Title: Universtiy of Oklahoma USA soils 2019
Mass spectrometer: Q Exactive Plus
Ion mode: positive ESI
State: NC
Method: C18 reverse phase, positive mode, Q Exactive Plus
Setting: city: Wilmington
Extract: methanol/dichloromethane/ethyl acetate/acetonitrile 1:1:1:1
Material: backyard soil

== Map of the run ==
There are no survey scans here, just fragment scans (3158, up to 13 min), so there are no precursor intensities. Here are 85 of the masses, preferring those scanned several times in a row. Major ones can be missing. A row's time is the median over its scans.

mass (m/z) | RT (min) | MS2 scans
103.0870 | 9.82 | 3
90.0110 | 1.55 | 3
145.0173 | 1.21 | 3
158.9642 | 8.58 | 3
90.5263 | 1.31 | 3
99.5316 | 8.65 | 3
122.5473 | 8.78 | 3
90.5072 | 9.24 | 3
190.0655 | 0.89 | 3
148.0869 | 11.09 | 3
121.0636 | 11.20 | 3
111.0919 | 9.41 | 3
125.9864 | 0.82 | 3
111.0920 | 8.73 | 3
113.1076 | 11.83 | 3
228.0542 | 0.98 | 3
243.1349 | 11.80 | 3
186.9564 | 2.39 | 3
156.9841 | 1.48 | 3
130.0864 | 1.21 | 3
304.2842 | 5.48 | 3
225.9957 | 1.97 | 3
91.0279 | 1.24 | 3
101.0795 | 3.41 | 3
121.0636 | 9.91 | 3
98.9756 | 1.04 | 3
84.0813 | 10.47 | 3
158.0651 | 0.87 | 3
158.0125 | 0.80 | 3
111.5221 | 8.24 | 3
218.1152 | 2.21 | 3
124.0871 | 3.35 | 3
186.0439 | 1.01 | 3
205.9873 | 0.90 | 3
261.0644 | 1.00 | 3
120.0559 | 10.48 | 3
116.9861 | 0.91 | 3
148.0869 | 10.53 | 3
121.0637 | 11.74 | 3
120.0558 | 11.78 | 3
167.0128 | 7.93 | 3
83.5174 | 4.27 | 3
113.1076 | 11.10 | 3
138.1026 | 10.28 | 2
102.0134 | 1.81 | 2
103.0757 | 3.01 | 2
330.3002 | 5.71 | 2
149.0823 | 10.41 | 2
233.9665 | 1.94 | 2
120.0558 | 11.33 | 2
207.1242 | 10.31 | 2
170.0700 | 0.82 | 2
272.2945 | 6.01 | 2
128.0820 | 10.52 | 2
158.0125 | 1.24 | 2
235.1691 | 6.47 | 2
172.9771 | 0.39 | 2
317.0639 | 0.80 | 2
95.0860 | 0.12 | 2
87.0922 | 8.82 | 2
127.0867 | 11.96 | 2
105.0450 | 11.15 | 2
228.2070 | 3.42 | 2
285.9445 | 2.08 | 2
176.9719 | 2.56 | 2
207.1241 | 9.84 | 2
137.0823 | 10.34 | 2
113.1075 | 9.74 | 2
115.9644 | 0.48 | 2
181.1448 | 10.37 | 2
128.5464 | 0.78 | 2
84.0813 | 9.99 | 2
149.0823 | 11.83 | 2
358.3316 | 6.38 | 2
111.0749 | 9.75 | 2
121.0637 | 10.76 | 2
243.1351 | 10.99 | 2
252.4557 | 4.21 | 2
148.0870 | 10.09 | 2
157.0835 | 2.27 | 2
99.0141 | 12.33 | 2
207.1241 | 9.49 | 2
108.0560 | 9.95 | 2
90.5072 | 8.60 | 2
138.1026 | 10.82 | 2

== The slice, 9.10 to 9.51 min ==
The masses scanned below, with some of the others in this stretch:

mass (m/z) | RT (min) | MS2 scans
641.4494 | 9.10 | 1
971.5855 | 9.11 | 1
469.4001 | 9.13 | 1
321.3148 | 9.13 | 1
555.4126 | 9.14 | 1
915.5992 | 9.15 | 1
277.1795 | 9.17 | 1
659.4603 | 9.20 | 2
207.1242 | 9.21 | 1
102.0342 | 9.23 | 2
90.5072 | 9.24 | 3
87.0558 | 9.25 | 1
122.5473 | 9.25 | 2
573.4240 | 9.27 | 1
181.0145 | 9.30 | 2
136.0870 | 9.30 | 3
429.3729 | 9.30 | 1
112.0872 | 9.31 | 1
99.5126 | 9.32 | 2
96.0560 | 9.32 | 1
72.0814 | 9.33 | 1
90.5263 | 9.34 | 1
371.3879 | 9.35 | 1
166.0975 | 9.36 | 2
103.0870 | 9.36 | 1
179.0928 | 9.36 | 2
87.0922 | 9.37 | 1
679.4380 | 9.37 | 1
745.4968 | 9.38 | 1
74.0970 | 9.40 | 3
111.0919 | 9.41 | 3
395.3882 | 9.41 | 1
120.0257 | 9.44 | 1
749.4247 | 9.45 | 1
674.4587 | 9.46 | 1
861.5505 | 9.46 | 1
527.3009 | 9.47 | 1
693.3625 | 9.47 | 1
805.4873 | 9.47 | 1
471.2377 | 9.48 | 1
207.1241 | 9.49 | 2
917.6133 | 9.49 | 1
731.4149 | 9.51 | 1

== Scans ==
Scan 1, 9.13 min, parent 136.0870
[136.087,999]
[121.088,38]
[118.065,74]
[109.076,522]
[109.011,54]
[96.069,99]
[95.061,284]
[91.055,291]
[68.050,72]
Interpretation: The ion is C7H10N3+. Confidence 1.00.
Peaks: 68.050 C4H6N+ (C3H4N2 lost) | 95.061 C5H7N2+ (C2H3N lost) | 109.076 C6H9N2+ (HCN lost) | 136.087 C7H10N3+ (precursor)

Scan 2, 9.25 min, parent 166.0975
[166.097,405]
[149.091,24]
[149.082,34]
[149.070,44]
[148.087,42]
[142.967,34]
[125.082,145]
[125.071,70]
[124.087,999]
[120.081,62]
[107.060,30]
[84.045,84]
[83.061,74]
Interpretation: The ion is C8H12N3O+. Confidence 0.99.
Peaks: 83.061 C4H7N2+ (C4H5NO lost) | 84.045 C4H6NO+ (C4H6N2 lost) | 124.087 C6H10N3+ (C2H2O lost) | 125.071 C6H9N2O+ (C2H3N lost) | 148.087 C8H10N3+ (H2O lost) | 149.070 C8H9N2O+ (NH3 lost) | 166.097 C8H12N3O+ (precursor)

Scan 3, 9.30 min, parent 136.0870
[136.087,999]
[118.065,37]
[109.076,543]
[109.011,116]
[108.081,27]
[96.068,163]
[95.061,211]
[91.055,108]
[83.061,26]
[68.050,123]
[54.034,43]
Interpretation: The ion is C7H10N3+. Confidence 1.00.
Peaks: 54.034 C3H4N+ (C4H6N2 lost) | 68.050 C4H6N+ (C3H4N2 lost) | 83.061 C4H7N2+ (C3H3N lost) | 95.061 C5H7N2+ (C2H3N lost) | 109.076 C6H9N2+ (HCN lost) | 136.087 C7H10N3+ (precursor)

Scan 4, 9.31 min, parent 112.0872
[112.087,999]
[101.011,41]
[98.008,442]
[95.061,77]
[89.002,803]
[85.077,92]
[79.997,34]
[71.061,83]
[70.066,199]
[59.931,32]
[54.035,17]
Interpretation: C5H10N3+; most likely C5H9N3 as [M+H]+. No structure assigned.

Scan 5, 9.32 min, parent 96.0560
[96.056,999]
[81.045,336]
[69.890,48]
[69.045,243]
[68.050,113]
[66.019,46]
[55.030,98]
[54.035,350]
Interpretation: Ion formula probably C4H6N3+. Confidence 0.70.
Structure candidates for C4H5N3 [M+H]+, most likely first: 2-aminopyrimidine, Nc1ncccn1, p=14% | other, p=86%
Peaks: 54.035 C3H4N+ (CH2N2 lost) | 55.030 C2H3N2+ (C2H3N lost) | 69.045 C3H5N2+ (HCN lost) | 96.056 C4H6N3+ (precursor)

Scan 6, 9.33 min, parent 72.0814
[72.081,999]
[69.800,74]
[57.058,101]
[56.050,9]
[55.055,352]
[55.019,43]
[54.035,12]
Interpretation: Ion formula probably C4H10N+. Confidence 0.87.
Peaks: 55.055 C4H7+ (NH3 lost) | 72.081 C4H10N+ (precursor)

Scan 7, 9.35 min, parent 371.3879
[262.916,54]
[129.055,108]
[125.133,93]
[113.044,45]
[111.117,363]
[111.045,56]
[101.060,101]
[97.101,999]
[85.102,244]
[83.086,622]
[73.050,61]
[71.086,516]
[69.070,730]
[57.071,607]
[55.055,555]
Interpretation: C24H51O2+; most likely C24H50O2 as [M+H]+. No structure assigned. Confidence 0.80.
Structure candidates for C24H50O2 [M+H]+, most likely first: tetracosane-1,14-diol, CCCCCCCCCCC(O)CCCCCCCCCCCCCO, p=8% | tetracosane-1,15-diol, CCCCCCCCCC(O)CCCCCCCCCCCCCCO, p=5% | 1,24-Tetracosanediol, OCCCCCCCCCCCCCCCCCCCCCCCCO, p=4% | tetracosane-1,12-diol, CCCCCCCCCCCCC(O)CCCCCCCCCCCO, p=4% | other, p=79%
Peaks: 55.055 C4H7+ | 57.071 C4H9+ | 69.070 C5H9+ | 71.086 C5H11+ | 83.086 C6H11+ | 85.102 C6H13+ | 97.101 C7H13+ | 111.117 C8H15+ | 125.133 C9H17+

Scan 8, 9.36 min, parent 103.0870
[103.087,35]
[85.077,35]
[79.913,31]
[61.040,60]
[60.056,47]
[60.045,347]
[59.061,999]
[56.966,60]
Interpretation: C4H11N2O+; most likely C4H10N2O as [M+H]+. No structure assigned. Confidence 0.84.
Structure candidates for C4H10N2O [M+H]+, most likely first: 2,5-dimethyl-1,3,4-oxadiazolidine, CC1NNC(C)O1, p=7% | N',N'-dimethylacetohydrazide, CC(=O)NN(C)C, p=4% | other, p=89%
Peaks: 59.061 C2H7N2+ (C2H4O lost) | 60.045 C2H6NO+ (C2H5N lost) | 103.087 C4H11N2O+ (precursor)

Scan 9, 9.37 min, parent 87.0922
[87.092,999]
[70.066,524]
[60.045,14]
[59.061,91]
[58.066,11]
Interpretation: C4H11N2+; most likely C4H10N2 as [M+H]+. No structure assigned. Confidence 0.87.
Peaks: 59.061 C2H7N2+ (C2H4 lost) | 70.066 C4H8N+ (NH3 lost) | 87.092 C4H11N2+ (precursor)

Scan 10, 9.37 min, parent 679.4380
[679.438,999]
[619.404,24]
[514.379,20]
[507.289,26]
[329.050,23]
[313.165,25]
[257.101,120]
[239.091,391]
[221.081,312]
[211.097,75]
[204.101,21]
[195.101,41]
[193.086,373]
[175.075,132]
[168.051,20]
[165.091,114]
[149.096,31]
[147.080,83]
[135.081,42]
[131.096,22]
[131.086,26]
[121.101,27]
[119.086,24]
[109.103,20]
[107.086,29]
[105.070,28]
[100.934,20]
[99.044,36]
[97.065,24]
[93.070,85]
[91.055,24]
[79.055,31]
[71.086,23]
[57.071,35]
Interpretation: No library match. Ranked ion formulas (unconfirmed): C45H59O5+, score 0.21. Low-mass fragments fit 131.086 C10H11+, 121.101 C9H13+, 119.086 C9H11+, 107.086 C8H11+, 105.070 C8H9+, 93.070 C7H9+, 91.055 C7H7+, 79.055 C6H7+, 71.086 C5H11+, 57.071 C4H9+.

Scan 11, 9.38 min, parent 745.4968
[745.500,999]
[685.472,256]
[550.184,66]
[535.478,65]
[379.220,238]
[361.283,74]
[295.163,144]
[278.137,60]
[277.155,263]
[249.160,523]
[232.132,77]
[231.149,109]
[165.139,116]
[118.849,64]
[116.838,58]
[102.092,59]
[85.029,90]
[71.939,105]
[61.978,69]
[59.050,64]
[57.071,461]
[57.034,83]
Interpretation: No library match. No confident formula. Low-mass fragments fit 165.139 C10H17N2+, 102.092 C5H12NO+, 85.029 C4H5O2+, 59.050 C3H7O+, 57.071 C4H9+, 57.034 C3H5O+.

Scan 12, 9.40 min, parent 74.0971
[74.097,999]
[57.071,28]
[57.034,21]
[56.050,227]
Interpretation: Ion formula probably C4H12N+.

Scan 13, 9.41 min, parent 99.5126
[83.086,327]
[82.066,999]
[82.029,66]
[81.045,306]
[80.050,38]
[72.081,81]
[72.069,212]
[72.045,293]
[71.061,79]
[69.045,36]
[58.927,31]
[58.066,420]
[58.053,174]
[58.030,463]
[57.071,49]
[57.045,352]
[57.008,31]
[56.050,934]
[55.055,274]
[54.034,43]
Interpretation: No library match. No confident formula.

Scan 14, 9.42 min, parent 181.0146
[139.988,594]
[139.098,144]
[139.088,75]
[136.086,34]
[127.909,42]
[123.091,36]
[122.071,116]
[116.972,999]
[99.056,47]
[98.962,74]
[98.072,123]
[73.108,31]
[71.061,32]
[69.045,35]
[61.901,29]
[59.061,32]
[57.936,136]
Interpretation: Likely inorganic or metal-containing ion. Confidence 0.80.

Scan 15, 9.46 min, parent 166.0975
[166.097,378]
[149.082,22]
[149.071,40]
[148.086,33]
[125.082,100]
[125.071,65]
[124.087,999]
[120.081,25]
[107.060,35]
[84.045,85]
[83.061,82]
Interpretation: The ion is C8H12N3O+. Confidence 0.99.
Peaks: 83.061 C4H7N2+ (C4H5NO lost) | 84.045 C4H6NO+ (C4H6N2 lost) | 124.087 C6H10N3+ (C2H2O lost) | 125.071 C6H9N2O+ (C2H3N lost) | 149.071 C8H9N2O+ (NH3 lost) | 166.097 C8H12N3O+ (precursor)

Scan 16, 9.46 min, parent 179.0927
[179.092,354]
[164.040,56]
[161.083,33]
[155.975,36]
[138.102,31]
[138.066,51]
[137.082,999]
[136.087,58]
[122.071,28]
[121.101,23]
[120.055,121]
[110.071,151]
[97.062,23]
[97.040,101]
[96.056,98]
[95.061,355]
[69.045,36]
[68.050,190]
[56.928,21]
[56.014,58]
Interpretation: The ion is C8H11N4O+. Confidence 1.00.
Peaks: 56.014 C2H2NO+ | 68.050 C4H6N+ | 95.061 C5H7N2+ (C3H4N2O lost) | 96.056 C4H6N3+ (C4H5NO lost) | 97.040 C4H5N2O+ (C4H6N2 lost) | 110.071 C5H8N3+ (C3H3NO lost) | 120.055 C6H6N3+ (C2H5NO lost) | 136.087 C7H10N3+ (HNCO lost) | 137.082 C6H9N4+ (C2H2O lost) | 138.066 C6H8N3O+ (C2H3N lost) | 179.092 C8H11N4O+ (precursor)

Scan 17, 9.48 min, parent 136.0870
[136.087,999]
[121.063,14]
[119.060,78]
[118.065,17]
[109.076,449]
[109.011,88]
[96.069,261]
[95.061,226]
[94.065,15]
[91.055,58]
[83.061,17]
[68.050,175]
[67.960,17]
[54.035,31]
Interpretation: The ion is C7H10N3+. Confidence 1.00.
Peaks: 54.035 C3H4N+ (C4H6N2 lost) | 68.050 C4H6N+ (C3H4N2 lost) | 95.061 C5H7N2+ (C2H3N lost) | 109.076 C6H9N2+ (HCN lost) | 119.060 C7H7N2+ (NH3 lost) | 136.087 C7H10N3+ (precursor)

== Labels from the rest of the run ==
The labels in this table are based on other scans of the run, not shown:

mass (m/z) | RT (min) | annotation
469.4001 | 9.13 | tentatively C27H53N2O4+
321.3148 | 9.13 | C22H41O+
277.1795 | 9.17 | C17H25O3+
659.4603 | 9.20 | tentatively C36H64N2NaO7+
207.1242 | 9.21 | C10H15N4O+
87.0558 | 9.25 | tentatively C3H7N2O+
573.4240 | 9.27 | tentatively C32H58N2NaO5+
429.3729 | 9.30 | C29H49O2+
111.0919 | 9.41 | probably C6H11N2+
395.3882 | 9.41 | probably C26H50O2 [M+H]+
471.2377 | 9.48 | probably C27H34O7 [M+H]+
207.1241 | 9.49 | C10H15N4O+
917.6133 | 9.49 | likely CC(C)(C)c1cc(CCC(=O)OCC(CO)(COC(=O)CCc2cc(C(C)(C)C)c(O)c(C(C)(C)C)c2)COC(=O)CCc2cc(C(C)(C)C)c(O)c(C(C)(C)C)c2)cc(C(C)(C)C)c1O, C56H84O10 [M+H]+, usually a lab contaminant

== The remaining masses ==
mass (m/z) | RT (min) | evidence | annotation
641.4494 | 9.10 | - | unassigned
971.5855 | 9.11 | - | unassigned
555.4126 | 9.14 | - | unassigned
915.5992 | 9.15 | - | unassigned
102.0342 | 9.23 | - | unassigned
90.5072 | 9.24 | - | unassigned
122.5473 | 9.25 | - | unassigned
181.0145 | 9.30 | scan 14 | probably an inorganic or metal-containing ion
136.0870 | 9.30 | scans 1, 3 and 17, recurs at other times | C7H10N3+ (perhaps background, or a peak's tail)
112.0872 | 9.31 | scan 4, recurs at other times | probably C5H9N3 [M+H]+ (perhaps background, or a peak's tail)
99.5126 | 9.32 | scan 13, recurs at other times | unassigned (perhaps background, or a peak's tail)
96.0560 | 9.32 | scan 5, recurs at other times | tentatively C4H6N3+ (perhaps background, or a peak's tail)
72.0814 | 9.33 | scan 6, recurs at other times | tentatively C4H10N+ (perhaps background, or a peak's tail)
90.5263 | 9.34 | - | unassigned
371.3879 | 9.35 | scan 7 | probably C24H50O2 [M+H]+
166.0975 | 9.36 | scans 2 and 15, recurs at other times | C8H12N3O+ (perhaps background, or a peak's tail)
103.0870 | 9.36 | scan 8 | probably C4H10N2O [M+H]+
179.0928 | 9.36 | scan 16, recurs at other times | C8H11N4O+ (perhaps background, or a peak's tail)
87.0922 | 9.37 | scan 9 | probably C4H10N2 [M+H]+
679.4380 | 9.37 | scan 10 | unassigned
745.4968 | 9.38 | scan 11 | unassigned
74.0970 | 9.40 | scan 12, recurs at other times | tentatively C4H12N+ (perhaps background, or a peak's tail)
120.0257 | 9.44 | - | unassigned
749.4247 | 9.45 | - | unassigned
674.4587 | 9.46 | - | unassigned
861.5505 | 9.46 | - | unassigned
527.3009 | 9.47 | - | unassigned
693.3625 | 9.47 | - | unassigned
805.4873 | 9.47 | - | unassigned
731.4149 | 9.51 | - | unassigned